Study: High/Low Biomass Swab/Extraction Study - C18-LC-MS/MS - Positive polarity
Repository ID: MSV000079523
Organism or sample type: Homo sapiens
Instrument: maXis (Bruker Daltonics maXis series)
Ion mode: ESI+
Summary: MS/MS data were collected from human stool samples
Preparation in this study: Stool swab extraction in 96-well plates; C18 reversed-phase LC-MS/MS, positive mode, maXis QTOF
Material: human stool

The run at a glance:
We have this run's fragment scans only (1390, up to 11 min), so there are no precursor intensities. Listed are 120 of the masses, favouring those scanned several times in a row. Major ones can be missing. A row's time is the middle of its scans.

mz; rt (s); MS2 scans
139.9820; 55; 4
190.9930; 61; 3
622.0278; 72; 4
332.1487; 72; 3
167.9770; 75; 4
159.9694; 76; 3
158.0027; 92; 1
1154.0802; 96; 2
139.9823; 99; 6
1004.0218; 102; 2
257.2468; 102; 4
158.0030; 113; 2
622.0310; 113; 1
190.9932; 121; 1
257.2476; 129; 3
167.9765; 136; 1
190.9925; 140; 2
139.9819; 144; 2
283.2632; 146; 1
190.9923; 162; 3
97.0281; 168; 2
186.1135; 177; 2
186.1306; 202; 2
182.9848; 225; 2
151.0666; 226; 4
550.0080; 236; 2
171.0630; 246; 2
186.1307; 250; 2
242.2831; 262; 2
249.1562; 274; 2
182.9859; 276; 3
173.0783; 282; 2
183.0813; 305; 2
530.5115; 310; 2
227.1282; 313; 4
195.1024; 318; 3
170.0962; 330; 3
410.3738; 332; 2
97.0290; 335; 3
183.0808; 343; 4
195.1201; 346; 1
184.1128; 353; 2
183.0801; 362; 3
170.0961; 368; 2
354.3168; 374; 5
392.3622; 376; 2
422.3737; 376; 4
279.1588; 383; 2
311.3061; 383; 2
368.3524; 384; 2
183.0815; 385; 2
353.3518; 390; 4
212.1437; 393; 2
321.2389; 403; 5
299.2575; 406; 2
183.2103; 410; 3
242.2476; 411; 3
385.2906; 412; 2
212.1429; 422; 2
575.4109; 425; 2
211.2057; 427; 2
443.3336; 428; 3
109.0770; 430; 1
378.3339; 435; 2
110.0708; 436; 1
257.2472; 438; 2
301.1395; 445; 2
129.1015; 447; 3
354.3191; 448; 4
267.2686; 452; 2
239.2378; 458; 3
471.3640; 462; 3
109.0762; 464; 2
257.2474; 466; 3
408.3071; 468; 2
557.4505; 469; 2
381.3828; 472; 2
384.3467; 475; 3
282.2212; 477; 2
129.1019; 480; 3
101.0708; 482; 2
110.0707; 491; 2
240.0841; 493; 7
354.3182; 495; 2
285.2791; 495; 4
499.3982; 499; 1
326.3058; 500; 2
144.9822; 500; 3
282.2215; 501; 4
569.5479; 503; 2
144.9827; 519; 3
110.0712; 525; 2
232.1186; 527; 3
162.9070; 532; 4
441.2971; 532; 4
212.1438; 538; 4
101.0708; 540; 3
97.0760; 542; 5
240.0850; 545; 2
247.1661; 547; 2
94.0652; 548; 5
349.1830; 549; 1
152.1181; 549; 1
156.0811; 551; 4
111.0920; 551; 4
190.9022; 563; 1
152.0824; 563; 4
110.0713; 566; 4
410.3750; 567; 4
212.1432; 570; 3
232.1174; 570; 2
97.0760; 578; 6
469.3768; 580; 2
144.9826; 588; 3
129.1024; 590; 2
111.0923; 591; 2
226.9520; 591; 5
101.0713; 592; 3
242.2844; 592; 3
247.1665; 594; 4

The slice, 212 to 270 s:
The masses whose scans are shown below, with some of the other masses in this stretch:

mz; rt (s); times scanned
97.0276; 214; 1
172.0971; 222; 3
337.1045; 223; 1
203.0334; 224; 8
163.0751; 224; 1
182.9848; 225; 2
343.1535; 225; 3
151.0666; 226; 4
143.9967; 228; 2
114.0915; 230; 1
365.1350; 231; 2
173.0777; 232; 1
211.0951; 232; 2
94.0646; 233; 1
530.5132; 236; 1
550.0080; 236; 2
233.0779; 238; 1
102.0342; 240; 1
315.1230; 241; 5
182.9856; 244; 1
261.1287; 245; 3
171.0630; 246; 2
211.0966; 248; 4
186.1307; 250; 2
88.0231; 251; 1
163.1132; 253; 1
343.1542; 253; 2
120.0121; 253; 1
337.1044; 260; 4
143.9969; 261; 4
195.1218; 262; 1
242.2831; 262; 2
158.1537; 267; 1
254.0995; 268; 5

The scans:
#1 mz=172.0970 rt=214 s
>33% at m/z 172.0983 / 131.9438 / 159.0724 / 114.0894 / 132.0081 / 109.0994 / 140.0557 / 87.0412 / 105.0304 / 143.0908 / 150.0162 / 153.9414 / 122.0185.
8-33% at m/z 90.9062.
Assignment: Tentative composition C8H14NO3+. This scan alone may not settle the call. Much of the strong signal is not assigned to this ion.

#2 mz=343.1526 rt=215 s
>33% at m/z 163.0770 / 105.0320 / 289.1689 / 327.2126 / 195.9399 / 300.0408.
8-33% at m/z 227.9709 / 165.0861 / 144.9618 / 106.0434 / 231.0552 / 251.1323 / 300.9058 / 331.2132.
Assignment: The ion is C20H23O5+. This scan alone may not settle the call. Much of the strong signal is not assigned to this ion.

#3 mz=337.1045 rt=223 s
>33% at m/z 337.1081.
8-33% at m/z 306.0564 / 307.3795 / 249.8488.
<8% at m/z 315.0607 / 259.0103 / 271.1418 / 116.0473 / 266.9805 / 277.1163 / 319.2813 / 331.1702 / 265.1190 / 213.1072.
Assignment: Tentative composition C18H18NaO5+. Another ion of the same compound would help confirm this.

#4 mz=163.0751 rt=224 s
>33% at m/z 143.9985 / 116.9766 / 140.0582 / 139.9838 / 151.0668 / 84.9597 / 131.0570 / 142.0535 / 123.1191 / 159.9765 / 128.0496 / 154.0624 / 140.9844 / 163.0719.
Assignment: Tentative composition C10H11O2+. This scan alone may not settle the call. Much of the strong signal is not assigned to this ion.

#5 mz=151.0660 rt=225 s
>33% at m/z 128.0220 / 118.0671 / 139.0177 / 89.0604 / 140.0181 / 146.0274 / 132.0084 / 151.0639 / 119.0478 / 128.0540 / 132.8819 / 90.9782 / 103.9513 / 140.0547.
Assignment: Fragments with one fitting formula: 89.0604 C4H9O2+. Formula: undetermined. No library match.

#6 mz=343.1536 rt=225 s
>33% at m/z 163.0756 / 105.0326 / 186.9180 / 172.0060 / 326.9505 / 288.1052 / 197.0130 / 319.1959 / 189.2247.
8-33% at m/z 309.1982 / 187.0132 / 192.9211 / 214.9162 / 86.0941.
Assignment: Tentative composition C20H23O5+. Much of the strong signal is not assigned to this ion.

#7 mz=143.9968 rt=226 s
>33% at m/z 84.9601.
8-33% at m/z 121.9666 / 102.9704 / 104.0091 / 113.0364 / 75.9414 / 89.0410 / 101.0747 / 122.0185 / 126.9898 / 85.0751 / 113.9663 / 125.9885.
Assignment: Likely inorganic or metal-containing ion. This scan alone may not settle the call.

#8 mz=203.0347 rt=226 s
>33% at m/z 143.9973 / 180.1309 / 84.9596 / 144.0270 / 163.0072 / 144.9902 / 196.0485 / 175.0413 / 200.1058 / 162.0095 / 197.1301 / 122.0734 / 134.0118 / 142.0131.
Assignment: Formula: undetermined. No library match.

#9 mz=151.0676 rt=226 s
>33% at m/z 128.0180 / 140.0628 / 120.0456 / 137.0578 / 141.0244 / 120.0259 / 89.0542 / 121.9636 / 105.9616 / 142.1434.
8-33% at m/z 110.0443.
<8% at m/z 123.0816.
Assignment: Losses from the precursor: CH5N to 120.0259. Formula: undetermined. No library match.

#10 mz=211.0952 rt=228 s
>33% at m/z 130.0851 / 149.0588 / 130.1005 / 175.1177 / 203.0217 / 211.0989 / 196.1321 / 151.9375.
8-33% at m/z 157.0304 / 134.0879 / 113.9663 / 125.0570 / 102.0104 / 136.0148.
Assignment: Tentative composition C11H15O4+. This scan alone may not settle the call. Much of the strong signal is not assigned to this ion.

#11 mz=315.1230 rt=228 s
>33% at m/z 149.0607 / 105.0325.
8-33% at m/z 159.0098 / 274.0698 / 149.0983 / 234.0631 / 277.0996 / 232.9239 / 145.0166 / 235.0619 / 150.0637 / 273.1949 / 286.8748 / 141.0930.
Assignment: [M+H]+ of C18H18O5; best candidate, uncertain: Diethylene glycol dibenzoate, O=C(OCCOCCOC(=O)c1ccccc1)c1ccccc1. Much of the strong signal is not assigned to this ion.

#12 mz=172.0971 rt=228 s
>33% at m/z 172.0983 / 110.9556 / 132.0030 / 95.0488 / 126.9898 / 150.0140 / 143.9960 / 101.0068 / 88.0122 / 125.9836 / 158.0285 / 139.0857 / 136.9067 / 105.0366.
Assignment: Tentative composition C8H14NO3+. This scan alone may not settle the call. Much of the strong signal is not assigned to this ion.

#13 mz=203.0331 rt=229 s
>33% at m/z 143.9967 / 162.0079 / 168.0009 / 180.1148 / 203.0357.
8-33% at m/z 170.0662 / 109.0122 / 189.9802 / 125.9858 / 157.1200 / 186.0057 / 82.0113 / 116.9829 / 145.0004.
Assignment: Tentative composition C6H8ClN4O2+. Much of the strong signal is not assigned to this ion.

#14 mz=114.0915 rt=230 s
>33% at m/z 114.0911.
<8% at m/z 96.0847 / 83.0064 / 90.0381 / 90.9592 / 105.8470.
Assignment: Tentative composition C6H12NO+.

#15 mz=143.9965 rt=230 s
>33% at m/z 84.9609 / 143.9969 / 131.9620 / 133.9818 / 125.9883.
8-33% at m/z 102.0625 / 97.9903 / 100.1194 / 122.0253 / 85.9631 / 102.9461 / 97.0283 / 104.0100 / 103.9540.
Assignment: Likely inorganic or metal-containing ion. This scan alone may not settle the call.

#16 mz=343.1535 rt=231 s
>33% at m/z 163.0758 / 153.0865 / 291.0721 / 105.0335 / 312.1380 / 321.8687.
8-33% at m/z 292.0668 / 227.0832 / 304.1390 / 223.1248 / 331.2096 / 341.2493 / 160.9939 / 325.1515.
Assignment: The ion is C20H23O5+. This scan alone may not settle the call. Much of the strong signal is not assigned to this ion.

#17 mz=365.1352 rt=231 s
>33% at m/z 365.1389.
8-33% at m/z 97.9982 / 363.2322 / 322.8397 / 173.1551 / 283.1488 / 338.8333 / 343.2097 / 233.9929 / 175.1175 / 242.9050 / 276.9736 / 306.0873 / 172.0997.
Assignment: The ion is C20H22NaO5+. Another ion of the same compound would help confirm this.

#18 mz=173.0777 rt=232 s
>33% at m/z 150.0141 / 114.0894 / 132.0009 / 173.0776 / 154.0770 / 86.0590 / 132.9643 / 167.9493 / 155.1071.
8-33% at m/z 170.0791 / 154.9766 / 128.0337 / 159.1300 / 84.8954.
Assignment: Formula: undetermined. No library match.

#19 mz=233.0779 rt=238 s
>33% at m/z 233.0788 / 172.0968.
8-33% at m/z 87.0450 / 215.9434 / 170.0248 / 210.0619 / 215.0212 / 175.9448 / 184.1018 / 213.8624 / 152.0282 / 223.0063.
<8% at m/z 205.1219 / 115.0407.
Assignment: Tentative composition C11H14NaO4+. Another ion of the same compound would help confirm this.

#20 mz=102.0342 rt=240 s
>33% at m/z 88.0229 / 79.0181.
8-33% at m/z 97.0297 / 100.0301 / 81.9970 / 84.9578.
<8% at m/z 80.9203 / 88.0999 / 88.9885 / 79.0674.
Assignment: Formula: undetermined. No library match.

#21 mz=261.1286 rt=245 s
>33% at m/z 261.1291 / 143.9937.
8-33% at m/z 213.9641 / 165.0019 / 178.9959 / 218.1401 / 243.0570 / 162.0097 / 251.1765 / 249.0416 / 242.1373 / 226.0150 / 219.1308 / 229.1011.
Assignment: Losses from the precursor: CH4O to 229.1011. Formula: undetermined. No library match.

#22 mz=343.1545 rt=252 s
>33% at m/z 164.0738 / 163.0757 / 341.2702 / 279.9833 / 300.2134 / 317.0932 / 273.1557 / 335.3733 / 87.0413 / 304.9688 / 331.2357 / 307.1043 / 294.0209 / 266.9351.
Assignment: Tentative composition C20H23O5+. This scan alone may not settle the call. Much of the strong signal is not assigned to this ion.

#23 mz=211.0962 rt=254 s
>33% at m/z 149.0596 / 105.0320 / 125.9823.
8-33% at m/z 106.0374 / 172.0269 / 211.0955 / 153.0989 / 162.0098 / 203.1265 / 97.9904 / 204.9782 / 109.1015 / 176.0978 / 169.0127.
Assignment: Tentative composition C11H15O4+. Much of the strong signal is not assigned to this ion.

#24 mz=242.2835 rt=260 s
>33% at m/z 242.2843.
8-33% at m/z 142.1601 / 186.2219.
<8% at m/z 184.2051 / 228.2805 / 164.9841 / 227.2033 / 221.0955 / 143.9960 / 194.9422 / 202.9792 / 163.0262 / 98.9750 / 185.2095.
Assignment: [M]+ of C16H36N; best candidate, uncertain: Tetrabutylammonium, CCCC[N+](CCCC)(CCCC)CCCC.

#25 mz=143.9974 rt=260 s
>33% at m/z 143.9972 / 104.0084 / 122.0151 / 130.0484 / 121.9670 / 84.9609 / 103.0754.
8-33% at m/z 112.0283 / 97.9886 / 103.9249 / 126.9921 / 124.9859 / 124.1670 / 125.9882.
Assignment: Likely inorganic or metal-containing ion. This scan alone may not settle the call.

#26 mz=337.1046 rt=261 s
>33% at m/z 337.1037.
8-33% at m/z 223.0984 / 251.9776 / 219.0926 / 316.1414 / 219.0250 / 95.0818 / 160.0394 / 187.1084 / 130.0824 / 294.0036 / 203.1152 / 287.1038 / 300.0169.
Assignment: Tentative composition C18H18NaO5+. Another ion of the same compound would help confirm this.

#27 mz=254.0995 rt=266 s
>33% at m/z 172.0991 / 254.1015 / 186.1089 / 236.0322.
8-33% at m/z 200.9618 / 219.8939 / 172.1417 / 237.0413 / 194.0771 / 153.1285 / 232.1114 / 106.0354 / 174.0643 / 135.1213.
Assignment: Tentative composition C10H17NNaO5+. This scan alone may not settle the call. Much of the strong signal is not assigned to this ion.

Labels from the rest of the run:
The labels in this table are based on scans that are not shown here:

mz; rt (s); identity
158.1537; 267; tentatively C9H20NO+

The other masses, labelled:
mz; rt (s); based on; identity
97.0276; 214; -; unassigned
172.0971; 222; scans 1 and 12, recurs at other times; tentatively C8H14NO3+ (the spectrum may be mixed) (perhaps background, or a peak's tail)
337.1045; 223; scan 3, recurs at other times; tentatively C18H18NaO5+ (perhaps background, or a peak's tail)
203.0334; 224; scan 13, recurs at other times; tentatively C6H8ClN4O2+ (the spectrum may be mixed) (perhaps background, or a peak's tail)
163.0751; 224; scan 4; tentatively C10H11O2+ (the spectrum may be mixed)
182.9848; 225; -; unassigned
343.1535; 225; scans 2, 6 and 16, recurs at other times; probably C20H23O5+ (the spectrum may be mixed) (perhaps background, or a peak's tail)
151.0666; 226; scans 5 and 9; unassigned
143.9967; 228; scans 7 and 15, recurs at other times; probably an inorganic or metal-containing ion (perhaps background, or a peak's tail)
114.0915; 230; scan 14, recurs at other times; tentatively C6H12NO+ (perhaps background, or a peak's tail)
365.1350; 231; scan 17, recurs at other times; probably C20H22NaO5+ (perhaps background, or a peak's tail)
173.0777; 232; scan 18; unassigned
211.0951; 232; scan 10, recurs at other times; tentatively C11H15O4+ (the spectrum may be mixed) (perhaps background, or a peak's tail)
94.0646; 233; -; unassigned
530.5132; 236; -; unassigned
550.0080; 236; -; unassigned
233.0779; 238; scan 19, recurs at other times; tentatively C11H14NaO4+ (perhaps background, or a peak's tail)
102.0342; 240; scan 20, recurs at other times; unassigned (perhaps background, or a peak's tail)
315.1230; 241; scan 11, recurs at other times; tentatively Diethylene glycol dibenzoate, C18H18O5 [M+H]+ (the spectrum may be mixed), usually a lab contaminant (perhaps background, or a peak's tail)
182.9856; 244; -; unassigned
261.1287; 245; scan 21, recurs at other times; unassigned (perhaps background, or a peak's tail)
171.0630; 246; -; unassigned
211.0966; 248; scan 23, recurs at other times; tentatively C11H15O4+ (the spectrum may be mixed) (perhaps background, or a peak's tail)
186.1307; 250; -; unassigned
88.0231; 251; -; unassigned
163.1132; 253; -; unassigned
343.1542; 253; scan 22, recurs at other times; tentatively C20H23O5+ (the spectrum may be mixed) (perhaps background, or a peak's tail)
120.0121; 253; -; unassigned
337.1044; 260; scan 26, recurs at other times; tentatively C18H18NaO5+ (perhaps background, or a peak's tail)
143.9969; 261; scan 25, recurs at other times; probably an inorganic or metal-containing ion (perhaps background, or a peak's tail)
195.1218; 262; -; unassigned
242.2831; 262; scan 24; tentatively Tetrabutylammonium, C16H36N [M]+, usually a lab contaminant
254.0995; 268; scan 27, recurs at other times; tentatively C10H17NNaO5+ (the spectrum may be mixed) (perhaps background, or a peak's tail)